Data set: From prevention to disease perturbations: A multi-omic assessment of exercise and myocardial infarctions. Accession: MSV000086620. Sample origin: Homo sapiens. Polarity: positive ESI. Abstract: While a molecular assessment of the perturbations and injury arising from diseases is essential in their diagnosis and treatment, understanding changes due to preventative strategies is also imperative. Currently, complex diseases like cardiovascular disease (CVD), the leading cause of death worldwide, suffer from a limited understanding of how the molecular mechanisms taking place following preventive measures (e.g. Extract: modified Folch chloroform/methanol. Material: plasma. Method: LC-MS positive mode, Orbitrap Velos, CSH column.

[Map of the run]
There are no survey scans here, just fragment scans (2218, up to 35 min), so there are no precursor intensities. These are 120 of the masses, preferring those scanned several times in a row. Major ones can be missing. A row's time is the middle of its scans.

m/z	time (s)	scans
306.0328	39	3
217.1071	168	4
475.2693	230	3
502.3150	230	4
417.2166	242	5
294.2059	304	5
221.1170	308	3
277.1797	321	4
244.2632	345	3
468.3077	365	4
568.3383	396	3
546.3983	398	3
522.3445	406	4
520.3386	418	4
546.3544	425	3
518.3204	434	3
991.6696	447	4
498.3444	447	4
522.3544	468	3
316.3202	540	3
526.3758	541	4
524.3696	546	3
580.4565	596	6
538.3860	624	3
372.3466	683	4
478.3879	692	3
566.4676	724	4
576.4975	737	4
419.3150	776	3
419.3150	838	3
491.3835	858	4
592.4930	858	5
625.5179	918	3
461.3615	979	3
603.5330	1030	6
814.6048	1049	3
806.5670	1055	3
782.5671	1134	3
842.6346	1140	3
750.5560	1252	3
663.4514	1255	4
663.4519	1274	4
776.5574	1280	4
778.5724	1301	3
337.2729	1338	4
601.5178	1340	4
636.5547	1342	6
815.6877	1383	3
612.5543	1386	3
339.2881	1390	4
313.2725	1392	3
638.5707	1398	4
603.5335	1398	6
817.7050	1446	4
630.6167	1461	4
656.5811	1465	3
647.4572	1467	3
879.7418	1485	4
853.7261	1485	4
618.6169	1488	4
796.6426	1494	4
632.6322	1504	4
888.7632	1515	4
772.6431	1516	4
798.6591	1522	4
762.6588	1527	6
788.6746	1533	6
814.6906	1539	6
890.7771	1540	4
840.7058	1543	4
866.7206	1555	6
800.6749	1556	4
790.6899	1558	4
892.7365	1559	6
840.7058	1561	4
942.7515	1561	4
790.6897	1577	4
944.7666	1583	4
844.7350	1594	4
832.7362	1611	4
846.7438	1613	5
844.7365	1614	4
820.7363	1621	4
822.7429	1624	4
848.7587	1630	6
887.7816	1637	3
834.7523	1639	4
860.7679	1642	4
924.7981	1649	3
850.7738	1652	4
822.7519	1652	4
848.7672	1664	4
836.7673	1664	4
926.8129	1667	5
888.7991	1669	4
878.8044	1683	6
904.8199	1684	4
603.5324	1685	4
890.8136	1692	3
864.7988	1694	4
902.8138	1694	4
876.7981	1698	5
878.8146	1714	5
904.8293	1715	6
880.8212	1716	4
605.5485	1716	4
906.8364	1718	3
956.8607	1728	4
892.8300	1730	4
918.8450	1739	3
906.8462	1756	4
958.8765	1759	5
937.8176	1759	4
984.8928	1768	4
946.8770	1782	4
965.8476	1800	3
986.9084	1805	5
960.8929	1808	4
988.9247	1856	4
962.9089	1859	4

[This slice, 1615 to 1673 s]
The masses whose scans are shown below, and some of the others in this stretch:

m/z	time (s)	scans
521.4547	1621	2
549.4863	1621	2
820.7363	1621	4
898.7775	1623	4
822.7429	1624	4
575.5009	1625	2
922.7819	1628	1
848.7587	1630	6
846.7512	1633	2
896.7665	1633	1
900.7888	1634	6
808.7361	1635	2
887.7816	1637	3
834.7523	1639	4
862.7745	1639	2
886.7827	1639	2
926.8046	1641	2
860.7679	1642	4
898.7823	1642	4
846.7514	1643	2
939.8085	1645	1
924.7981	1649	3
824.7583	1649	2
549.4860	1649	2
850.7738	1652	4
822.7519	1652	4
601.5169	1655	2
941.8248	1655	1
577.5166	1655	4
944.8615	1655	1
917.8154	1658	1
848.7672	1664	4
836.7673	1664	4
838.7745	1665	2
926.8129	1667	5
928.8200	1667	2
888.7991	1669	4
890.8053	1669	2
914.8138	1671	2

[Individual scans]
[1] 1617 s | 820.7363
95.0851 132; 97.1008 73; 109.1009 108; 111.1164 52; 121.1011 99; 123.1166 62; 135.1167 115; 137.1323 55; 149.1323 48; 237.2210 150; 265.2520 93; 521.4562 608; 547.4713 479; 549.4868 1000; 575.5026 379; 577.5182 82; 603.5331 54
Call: Lipid: TG 48:2 (C51H94O6, [M+NH4]+).
Peaks: 95.0851 = C7H11+ | 97.1008 = C7H13+ | 109.1009 = C8H13+ | 111.1164 = C8H15+ | 121.1011 = C9H13+ | 123.1166 = C9H15+ | 135.1167 = C10H15+ | 137.1323 = C10H17+ | 149.1323 = C11H17+ | 237.2210 = C16H29O+ | 265.2520 = C18H33O+ | 521.4562 = C33H61O4+ | 547.4713 = C35H63O4+ | 549.4868 = C35H65O4+ | 575.5026 = C37H67O4+ | 577.5182 = C37H69O4+ | 603.5331 = C39H71O4+

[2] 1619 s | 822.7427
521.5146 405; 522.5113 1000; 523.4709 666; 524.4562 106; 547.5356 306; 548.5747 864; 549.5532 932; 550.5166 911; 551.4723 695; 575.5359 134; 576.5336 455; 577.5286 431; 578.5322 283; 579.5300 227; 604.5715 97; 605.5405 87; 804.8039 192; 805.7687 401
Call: Best ion formula, uncertain: C51H98NO6+. The selected precursor is its M+2 isotope peak.

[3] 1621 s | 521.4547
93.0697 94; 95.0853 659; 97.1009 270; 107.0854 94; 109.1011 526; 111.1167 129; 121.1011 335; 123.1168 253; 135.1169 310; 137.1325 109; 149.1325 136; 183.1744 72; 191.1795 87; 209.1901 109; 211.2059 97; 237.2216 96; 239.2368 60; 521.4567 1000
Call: The ion is C33H61O4+. Estimated probability 1.00.
Peaks: 93.0697 = C7H9+ | 95.0853 = C7H11+ | 97.1009 = C7H13+ | 107.0854 = C8H11+ | 109.1011 = C8H13+ | 111.1167 = C8H15+ | 121.1011 = C9H13+ | 123.1168 = C9H15+ | 135.1169 = C10H15+ | 137.1325 = C10H17+ | 149.1325 = C11H17+ | 183.1744 = C12H23O+ | 191.1795 = C14H23+ | 209.1901 = C14H25O+ | 211.2059 = C14H27O+ | 237.2216 = C16H29O+ | 239.2368 = C16H31O+ | 521.4567 = C33H61O4+ precursor

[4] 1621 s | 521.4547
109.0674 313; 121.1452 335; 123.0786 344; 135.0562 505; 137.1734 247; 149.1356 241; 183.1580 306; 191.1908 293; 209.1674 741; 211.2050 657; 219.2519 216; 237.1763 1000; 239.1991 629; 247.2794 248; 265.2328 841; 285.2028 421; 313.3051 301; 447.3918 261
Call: The ion is C33H61O4+. A better scan would help confirm this. Some main peaks are unassigned, so the spectrum may be mixed.

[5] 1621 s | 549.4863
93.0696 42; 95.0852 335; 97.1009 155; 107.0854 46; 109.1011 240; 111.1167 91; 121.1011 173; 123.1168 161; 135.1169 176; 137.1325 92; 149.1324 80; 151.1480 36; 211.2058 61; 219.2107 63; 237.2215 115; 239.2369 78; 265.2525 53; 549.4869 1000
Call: The ion is C35H65O4+. Estimated probability 0.99. Class: Glycerolipids.
Peaks: 93.0696 = C7H9+ | 95.0852 = C7H11+ | 97.1009 = C7H13+ | 107.0854 = C8H11+ | 109.1011 = C8H13+ | 111.1167 = C8H15+ | 121.1011 = C9H13+ | 123.1168 = C9H15+ | 135.1169 = C10H15+ | 137.1325 = C10H17+ | 149.1324 = C11H17+ | 151.1480 = C11H19+ | 211.2058 = C14H27O+ | 219.2107 = C16H27+ | 237.2215 = C16H29O+ | 239.2369 = C16H31O+ | 265.2525 = C18H33O+ | 549.4869 = C35H65O4+ precursor

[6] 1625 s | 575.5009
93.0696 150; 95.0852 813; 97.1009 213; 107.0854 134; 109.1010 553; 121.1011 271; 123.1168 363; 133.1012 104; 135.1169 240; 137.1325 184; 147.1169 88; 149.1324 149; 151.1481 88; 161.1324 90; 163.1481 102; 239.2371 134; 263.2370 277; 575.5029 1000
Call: Ion C37H67O4+, likely [M+H-H2O]+ of C37H68O5; structure open. Estimated probability 0.95.
Peaks: 93.0696 = C7H9+ | 95.0852 = C7H11+ | 97.1009 = C7H13+ | 107.0854 = C8H11+ | 109.1010 = C8H13+ | 121.1011 = C9H13+ | 123.1168 = C9H15+ | 133.1012 = C10H13+ | 135.1169 = C10H15+ | 137.1325 = C10H17+ | 147.1169 = C11H15+ | 149.1324 = C11H17+ | 151.1481 = C11H19+ | 161.1324 = C12H17+ | 163.1481 = C12H19+ | 239.2371 = C16H31O+ | 263.2370 = C18H31O+ | 575.5029 = C37H67O4+ precursor

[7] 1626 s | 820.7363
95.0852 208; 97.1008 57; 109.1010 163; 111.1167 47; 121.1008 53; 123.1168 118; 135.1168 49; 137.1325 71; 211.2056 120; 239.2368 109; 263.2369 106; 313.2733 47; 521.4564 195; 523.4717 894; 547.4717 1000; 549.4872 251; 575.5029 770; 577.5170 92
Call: Lipid: TG 48:2 (C51H94O6, [M+NH4]+).
Peaks: 95.0852 = C7H11+ | 97.1008 = C7H13+ | 109.1010 = C8H13+ | 111.1167 = C8H15+ | 121.1008 = C9H13+ | 123.1168 = C9H15+ | 135.1168 = C10H15+ | 137.1325 = C10H17+ | 211.2056 = C14H27O+ | 239.2368 = C16H31O+ | 263.2369 = C18H31O+ | 313.2733 = C19H37O3+ | 521.4564 = C33H61O4+ | 523.4717 = C33H63O4+ | 547.4717 = C35H63O4+ | 549.4872 = C35H65O4+ | 575.5029 = C37H67O4+ | 577.5170 = C37H69O4+

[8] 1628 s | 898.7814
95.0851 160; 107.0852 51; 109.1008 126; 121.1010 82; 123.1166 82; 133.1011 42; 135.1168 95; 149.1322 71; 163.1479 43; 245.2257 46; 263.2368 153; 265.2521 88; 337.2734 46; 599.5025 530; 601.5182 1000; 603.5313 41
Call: Level 3: TG 54:5 | C57H100O6 | [M+NH4]+.
Peaks: 95.0851 = C7H11+ | 107.0852 = C8H11+ | 109.1008 = C8H13+ | 121.1010 = C9H13+ | 123.1166 = C9H15+ | 133.1011 = C10H13+ | 135.1168 = C10H15+ | 149.1322 = C11H17+ | 163.1479 = C12H19+ | 245.2257 = C18H29+ | 263.2368 = C18H31O+ | 265.2521 = C18H33O+ | 337.2734 = C21H37O3+ | 599.5025 = C39H67O4+ | 601.5182 = C39H69O4+

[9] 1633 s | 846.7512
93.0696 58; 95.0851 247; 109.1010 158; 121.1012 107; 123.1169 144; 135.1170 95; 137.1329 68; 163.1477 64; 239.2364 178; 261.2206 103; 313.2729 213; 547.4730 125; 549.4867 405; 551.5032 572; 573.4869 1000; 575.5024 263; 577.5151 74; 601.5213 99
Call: triacylglycerol; TG 50:3; C53H96O6; [M+NH4]+.
Peaks: 93.0696 = C7H9+ | 95.0851 = C7H11+ | 109.1010 = C8H13+ | 121.1012 = C9H13+ | 123.1169 = C9H15+ | 135.1170 = C10H15+ | 137.1329 = C10H17+ | 163.1477 = C12H19+ | 239.2364 = C16H31O+ | 261.2206 = C18H29O+ | 313.2729 = C19H37O3+ | 547.4730 = C35H63O4+ | 549.4867 = C35H65O4+ | 551.5032 = C35H67O4+ | 573.4869 = C37H65O4+ | 575.5024 = C37H67O4+

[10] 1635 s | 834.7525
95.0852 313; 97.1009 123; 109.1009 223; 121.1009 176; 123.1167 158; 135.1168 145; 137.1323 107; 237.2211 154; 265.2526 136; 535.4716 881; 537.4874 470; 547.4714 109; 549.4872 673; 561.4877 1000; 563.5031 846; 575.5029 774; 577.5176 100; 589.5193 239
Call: Lipid: TG 49:2 (C52H96O6, [M+NH4]+).
Peaks: 95.0852 = C7H11+ | 97.1009 = C7H13+ | 109.1009 = C8H13+ | 121.1009 = C9H13+ | 123.1167 = C9H15+ | 135.1168 = C10H15+ | 137.1323 = C10H17+ | 237.2211 = C16H29O+ | 265.2526 = C18H33O+ | 535.4716 = C34H63O4+ | 537.4874 = C34H65O4+ | 547.4714 = C35H63O4+ | 549.4872 = C35H65O4+ | 561.4877 = C36H65O4+ | 563.5031 = C36H67O4+ | 575.5029 = C37H67O4+ | 577.5176 = C37H69O4+ | 589.5193 = C38H69O4+

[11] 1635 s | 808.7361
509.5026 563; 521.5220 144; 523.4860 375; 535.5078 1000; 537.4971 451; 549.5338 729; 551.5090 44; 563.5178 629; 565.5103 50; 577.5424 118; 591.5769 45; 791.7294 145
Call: Best ion formula, uncertain: C50H98NO6+.

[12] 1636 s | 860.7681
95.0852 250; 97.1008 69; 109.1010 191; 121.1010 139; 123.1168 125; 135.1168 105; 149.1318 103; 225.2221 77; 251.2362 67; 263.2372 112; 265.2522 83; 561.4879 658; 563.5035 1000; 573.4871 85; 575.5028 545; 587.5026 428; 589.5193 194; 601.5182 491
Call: Lipid: TG 51:3 (C54H98O6, [M+NH4]+).
Peaks: 95.0852 = C7H11+ | 97.1008 = C7H13+ | 109.1010 = C8H13+ | 121.1010 = C9H13+ | 123.1168 = C9H15+ | 135.1168 = C10H15+ | 149.1318 = C11H17+ | 225.2221 = C15H29O+ | 251.2362 = C17H31O+ | 263.2372 = C18H31O+ | 265.2522 = C18H33O+ | 561.4879 = C36H65O4+ | 563.5035 = C36H67O4+ | 573.4871 = C37H65O4+ | 575.5028 = C37H67O4+ | 587.5026 = C38H67O4+ | 589.5193 = C38H69O4+ | 601.5182 = C39H69O4+

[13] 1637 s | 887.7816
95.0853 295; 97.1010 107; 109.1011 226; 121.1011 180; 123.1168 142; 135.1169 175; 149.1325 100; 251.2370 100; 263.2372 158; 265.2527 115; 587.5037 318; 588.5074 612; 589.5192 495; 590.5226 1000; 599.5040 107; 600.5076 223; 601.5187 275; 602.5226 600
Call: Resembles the [M+NH4]+ spectrum of TG 51:4 (m/z 858.7545); the precursor differs by +CH3N. That gives C55H99NO6 ([M+NH4]+). The scaffold is a hypothesis.
Peaks: 95.0853 = C7H11+ | 97.1010 = C7H13+ | 109.1011 = C8H13+ | 121.1011 = C9H13+ | 123.1168 = C9H15+ | 135.1169 = C10H15+ | 149.1325 = C11H17+ | 251.2370 = C17H31O+ | 263.2372 = C18H31O+ | 265.2527 = C18H33O+ | 587.5037 = C38H67O4+ | 599.5040 = C39H67O4+ | 601.5187 = C39H69O4+

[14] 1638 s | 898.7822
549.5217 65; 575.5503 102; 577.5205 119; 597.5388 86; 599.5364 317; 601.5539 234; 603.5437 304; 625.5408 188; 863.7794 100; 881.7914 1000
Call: Best ion formula, uncertain: C57H104NO6+. A better scan would help confirm this.

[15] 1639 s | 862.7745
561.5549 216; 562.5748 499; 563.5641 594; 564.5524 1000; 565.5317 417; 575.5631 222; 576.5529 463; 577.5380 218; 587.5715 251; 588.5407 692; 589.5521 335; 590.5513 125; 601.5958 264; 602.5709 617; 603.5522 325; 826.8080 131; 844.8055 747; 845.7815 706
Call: Best ion formula, uncertain: C54H102NO6+. The selected precursor is its M+2 isotope peak.

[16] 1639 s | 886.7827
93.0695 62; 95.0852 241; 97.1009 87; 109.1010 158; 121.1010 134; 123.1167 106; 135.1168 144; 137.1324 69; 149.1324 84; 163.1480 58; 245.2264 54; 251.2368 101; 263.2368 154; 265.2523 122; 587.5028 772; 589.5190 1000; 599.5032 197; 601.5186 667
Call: triacylglycerol; TG 53:4; C56H100O6; [M+NH4]+. Sum composition; the individual chains are not resolved.
Peaks: 93.0695 = C7H9+ | 95.0852 = C7H11+ | 97.1009 = C7H13+ | 109.1010 = C8H13+ | 121.1010 = C9H13+ | 123.1167 = C9H15+ | 135.1168 = C10H15+ | 137.1324 = C10H17+ | 149.1324 = C11H17+ | 163.1480 = C12H19+ | 245.2264 = C18H29+ | 251.2368 = C17H31O+ | 263.2368 = C18H31O+ | 265.2523 = C18H33O+ | 587.5028 = C38H67O4+ | 589.5190 = C38H69O4+ | 599.5032 = C39H67O4+ | 601.5186 = C39H69O4+

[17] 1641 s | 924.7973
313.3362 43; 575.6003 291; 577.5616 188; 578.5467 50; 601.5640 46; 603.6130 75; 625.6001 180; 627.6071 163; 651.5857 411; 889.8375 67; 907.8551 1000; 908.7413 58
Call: The ion is C59H106NO6+. A better scan would help confirm this.

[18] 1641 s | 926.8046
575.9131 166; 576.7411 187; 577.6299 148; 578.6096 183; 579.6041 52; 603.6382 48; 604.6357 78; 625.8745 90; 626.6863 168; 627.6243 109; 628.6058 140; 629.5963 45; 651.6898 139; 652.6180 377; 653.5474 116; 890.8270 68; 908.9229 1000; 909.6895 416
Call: Best ion formula, uncertain: C59H106NO6+. The selected precursor is its M+2 isotope peak.

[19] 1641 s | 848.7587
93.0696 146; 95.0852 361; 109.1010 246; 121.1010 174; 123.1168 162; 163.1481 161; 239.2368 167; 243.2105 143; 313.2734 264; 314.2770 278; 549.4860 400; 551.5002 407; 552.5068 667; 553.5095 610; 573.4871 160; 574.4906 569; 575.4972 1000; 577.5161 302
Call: The ion is C53H100NO6+. The selected precursor is its M+2 isotope peak.

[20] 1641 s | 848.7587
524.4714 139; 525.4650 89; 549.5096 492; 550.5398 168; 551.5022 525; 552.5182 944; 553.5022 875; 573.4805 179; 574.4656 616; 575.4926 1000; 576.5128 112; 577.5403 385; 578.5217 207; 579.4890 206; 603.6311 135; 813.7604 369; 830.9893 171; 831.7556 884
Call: Best ion formula, uncertain: C53H100NO6+. The selected precursor is its M+2 isotope peak.

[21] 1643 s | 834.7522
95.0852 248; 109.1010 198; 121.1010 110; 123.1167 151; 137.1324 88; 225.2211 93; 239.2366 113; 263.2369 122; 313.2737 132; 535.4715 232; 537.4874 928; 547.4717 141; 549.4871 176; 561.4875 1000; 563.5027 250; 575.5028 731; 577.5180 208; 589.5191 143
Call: triacylglycerol; TG 49:2; C52H96O6; [M+NH4]+.
Peaks: 95.0852 = C7H11+ | 109.1010 = C8H13+ | 121.1010 = C9H13+ | 123.1167 = C9H15+ | 137.1324 = C10H17+ | 225.2211 = C15H29O+ | 239.2366 = C16H31O+ | 263.2369 = C18H31O+ | 313.2737 = C19H37O3+ | 535.4715 = C34H63O4+ | 537.4874 = C34H65O4+ | 547.4717 = C35H63O4+ | 549.4871 = C35H65O4+ | 561.4875 = C36H65O4+ | 563.5027 = C36H67O4+ | 575.5028 = C37H67O4+ | 577.5180 = C37H69O4+ | 589.5191 = C38H69O4+

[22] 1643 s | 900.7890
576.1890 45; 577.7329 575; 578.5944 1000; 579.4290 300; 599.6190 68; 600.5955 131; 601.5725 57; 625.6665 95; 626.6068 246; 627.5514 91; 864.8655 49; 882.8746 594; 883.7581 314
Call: Best ion formula, uncertain: C57H104NO6+. The selected precursor is its M+2 isotope peak.

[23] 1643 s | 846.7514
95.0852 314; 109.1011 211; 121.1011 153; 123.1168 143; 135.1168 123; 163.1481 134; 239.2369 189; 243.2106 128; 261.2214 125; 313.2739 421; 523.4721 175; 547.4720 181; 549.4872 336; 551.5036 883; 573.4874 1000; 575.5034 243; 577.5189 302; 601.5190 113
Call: Lipid: TG 50:3 (C53H96O6, [M+NH4]+).
Peaks: 95.0852 = C7H11+ | 109.1011 = C8H13+ | 121.1011 = C9H13+ | 123.1168 = C9H15+ | 135.1168 = C10H15+ | 163.1481 = C12H19+ | 239.2369 = C16H31O+ | 243.2106 = C18H27+ | 261.2214 = C18H29O+ | 313.2739 = C19H37O3+ | 523.4721 = C33H63O4+ | 547.4720 = C35H63O4+ | 549.4872 = C35H65O4+ | 551.5036 = C35H67O4+ | 573.4874 = C37H65O4+ | 575.5034 = C37H67O4+ | 577.5189 = C37H69O4+ | 601.5190 = C39H69O4+

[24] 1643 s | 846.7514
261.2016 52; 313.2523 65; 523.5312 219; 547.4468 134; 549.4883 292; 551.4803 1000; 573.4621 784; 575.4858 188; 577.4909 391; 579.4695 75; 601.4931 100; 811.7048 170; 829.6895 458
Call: The ion is C53H100NO6+. A better scan would help confirm this. Some main peaks are unassigned, so the spectrum may be mixed.

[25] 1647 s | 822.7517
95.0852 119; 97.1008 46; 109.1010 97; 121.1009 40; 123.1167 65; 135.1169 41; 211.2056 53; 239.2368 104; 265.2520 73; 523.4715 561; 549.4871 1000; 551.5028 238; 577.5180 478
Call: Lipid: TG 48:1 (C51H96O6, [M+NH4]+).
Peaks: 95.0852 = C7H11+ | 97.1008 = C7H13+ | 109.1010 = C8H13+ | 121.1009 = C9H13+ | 123.1167 = C9H15+ | 135.1169 = C10H15+ | 211.2056 = C14H27O+ | 239.2368 = C16H31O+ | 265.2520 = C18H33O+ | 523.4715 = C33H63O4+ | 549.4871 = C35H65O4+ | 551.5028 = C35H67O4+ | 577.5180 = C37H69O4+

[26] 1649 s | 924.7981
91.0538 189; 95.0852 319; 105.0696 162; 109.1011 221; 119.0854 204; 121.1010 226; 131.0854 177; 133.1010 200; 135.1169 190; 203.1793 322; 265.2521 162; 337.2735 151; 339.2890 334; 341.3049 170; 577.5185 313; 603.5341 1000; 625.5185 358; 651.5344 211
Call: Lipid: TG 56:6 (C59H102O6, [M+NH4]+). Only the total of carbons and double bonds is known.
Peaks: 91.0538 = C7H7+ | 95.0852 = C7H11+ | 105.0696 = C8H9+ | 109.1011 = C8H13+ | 119.0854 = C9H11+ | 121.1010 = C9H13+ | 131.0854 = C10H11+ | 133.1010 = C10H13+ | 135.1169 = C10H15+ | 203.1793 = C15H23+ | 265.2521 = C18H33O+ | 337.2735 = C21H37O3+ | 339.2890 = C21H39O3+ | 341.3049 = C21H41O3+ | 577.5185 = C37H69O4+ | 603.5341 = C39H71O4+ | 625.5185 = C41H69O4+ | 651.5344 = C43H71O4+

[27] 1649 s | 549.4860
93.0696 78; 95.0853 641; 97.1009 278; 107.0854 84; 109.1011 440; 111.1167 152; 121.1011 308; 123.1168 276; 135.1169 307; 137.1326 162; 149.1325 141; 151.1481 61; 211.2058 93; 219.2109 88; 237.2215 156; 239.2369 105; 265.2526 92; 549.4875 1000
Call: The ion is C35H65O4+. Estimated probability 0.99. Class: Glycerolipids.
Peaks: 93.0696 = C7H9+ | 95.0853 = C7H11+ | 97.1009 = C7H13+ | 107.0854 = C8H11+ | 109.1011 = C8H13+ | 111.1167 = C8H15+ | 121.1011 = C9H13+ | 123.1168 = C9H15+ | 135.1169 = C10H15+ | 137.1326 = C10H17+ | 149.1325 = C11H17+ | 151.1481 = C11H19+ | 211.2058 = C14H27O+ | 219.2109 = C16H27+ | 237.2215 = C16H29O+ | 239.2369 = C16H31O+ | 265.2526 = C18H33O+ | 549.4875 = C35H65O4+ precursor

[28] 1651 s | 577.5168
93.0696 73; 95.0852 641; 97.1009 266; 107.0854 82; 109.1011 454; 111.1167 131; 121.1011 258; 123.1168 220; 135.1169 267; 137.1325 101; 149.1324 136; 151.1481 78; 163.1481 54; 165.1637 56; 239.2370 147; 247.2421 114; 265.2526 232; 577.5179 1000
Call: The ion is C37H69O4+. Estimated probability 1.00. Class: Glycerolipids.
Peaks: 93.0696 = C7H9+ | 95.0852 = C7H11+ | 97.1009 = C7H13+ | 107.0854 = C8H11+ | 109.1011 = C8H13+ | 111.1167 = C8H15+ | 121.1011 = C9H13+ | 123.1168 = C9H15+ | 135.1169 = C10H15+ | 137.1325 = C10H17+ | 149.1324 = C11H17+ | 151.1481 = C11H19+ | 163.1481 = C12H19+ | 165.1637 = C12H21+ | 239.2370 = C16H31O+ | 247.2421 = C18H31+ | 265.2526 = C18H33O+ | 577.5179 = C37H69O4+ precursor

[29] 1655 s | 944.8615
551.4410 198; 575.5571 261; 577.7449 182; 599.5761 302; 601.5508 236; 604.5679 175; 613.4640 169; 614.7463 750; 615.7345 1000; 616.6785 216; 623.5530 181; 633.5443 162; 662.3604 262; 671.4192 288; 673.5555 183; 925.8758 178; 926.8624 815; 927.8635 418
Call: The ion is C60H114NO6+.

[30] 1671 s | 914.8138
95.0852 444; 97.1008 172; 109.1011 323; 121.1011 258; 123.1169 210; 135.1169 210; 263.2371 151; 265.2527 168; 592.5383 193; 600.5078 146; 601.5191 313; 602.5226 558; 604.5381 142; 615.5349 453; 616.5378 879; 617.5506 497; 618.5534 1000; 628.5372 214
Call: Lipid: TG 55:4 (C58H104O6, [M+NH4]+). Sum composition; the individual chains are not resolved.
Peaks: 95.0852 = C7H11+ | 97.1008 = C7H13+ | 109.1011 = C8H13+ | 121.1011 = C9H13+ | 123.1169 = C9H15+ | 135.1169 = C10H15+ | 263.2371 = C18H31O+ | 265.2527 = C18H33O+ | 601.5191 = C39H69O4+ | 615.5349 = C40H71O4+ | 617.5506 = C40H73O4+

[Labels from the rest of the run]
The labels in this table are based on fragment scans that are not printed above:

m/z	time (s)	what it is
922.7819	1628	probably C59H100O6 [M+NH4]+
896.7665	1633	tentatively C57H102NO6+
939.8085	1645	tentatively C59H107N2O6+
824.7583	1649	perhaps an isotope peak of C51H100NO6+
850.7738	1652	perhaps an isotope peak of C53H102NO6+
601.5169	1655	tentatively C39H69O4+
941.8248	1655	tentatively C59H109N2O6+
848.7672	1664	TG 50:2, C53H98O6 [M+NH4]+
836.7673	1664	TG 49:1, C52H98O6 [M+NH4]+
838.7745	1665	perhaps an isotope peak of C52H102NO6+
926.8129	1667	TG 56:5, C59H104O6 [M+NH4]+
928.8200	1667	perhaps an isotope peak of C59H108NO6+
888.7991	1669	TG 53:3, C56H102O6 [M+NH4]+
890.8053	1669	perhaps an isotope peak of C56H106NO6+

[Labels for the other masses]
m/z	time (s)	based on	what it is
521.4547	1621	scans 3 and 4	C33H61O4+
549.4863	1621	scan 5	C35H65O4+
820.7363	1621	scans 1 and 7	TG 48:2, C51H94O6 [M+NH4]+
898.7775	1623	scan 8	TG 54:5, C57H100O6 [M+NH4]+
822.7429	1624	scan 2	perhaps an isotope peak of C51H98NO6+
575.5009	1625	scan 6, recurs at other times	probably C37H68O5 [M+H-H2O]+ (perhaps background, or a peak's tail)
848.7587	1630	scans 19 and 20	perhaps an isotope peak of C53H100NO6+
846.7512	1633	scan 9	TG 50:3, C53H96O6 [M+NH4]+
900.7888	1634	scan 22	perhaps an isotope peak of C57H104NO6+
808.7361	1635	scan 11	tentatively C50H98NO6+
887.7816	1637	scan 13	probably C55H99NO6 [M+NH4]+
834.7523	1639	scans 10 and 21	TG 49:2, C52H96O6 [M+NH4]+
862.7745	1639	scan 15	perhaps an isotope peak of C54H102NO6+
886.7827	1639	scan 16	TG 53:4, C56H100O6 [M+NH4]+
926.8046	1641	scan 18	perhaps an isotope peak of C59H106NO6+
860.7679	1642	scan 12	TG 51:3, C54H98O6 [M+NH4]+
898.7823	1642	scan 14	tentatively C57H104NO6+
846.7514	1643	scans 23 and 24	TG 50:3, C53H96O6 [M+NH4]+
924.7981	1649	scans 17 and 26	TG 56:6, C59H102O6 [M+NH4]+
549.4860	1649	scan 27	C35H65O4+
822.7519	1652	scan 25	TG 48:1, C51H96O6 [M+NH4]+
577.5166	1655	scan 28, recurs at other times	C37H69O4+ (perhaps background, or a peak's tail)
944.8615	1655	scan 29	probably C60H114NO6+
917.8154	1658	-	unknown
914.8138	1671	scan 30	TG 55:4, C58H104O6 [M+NH4]+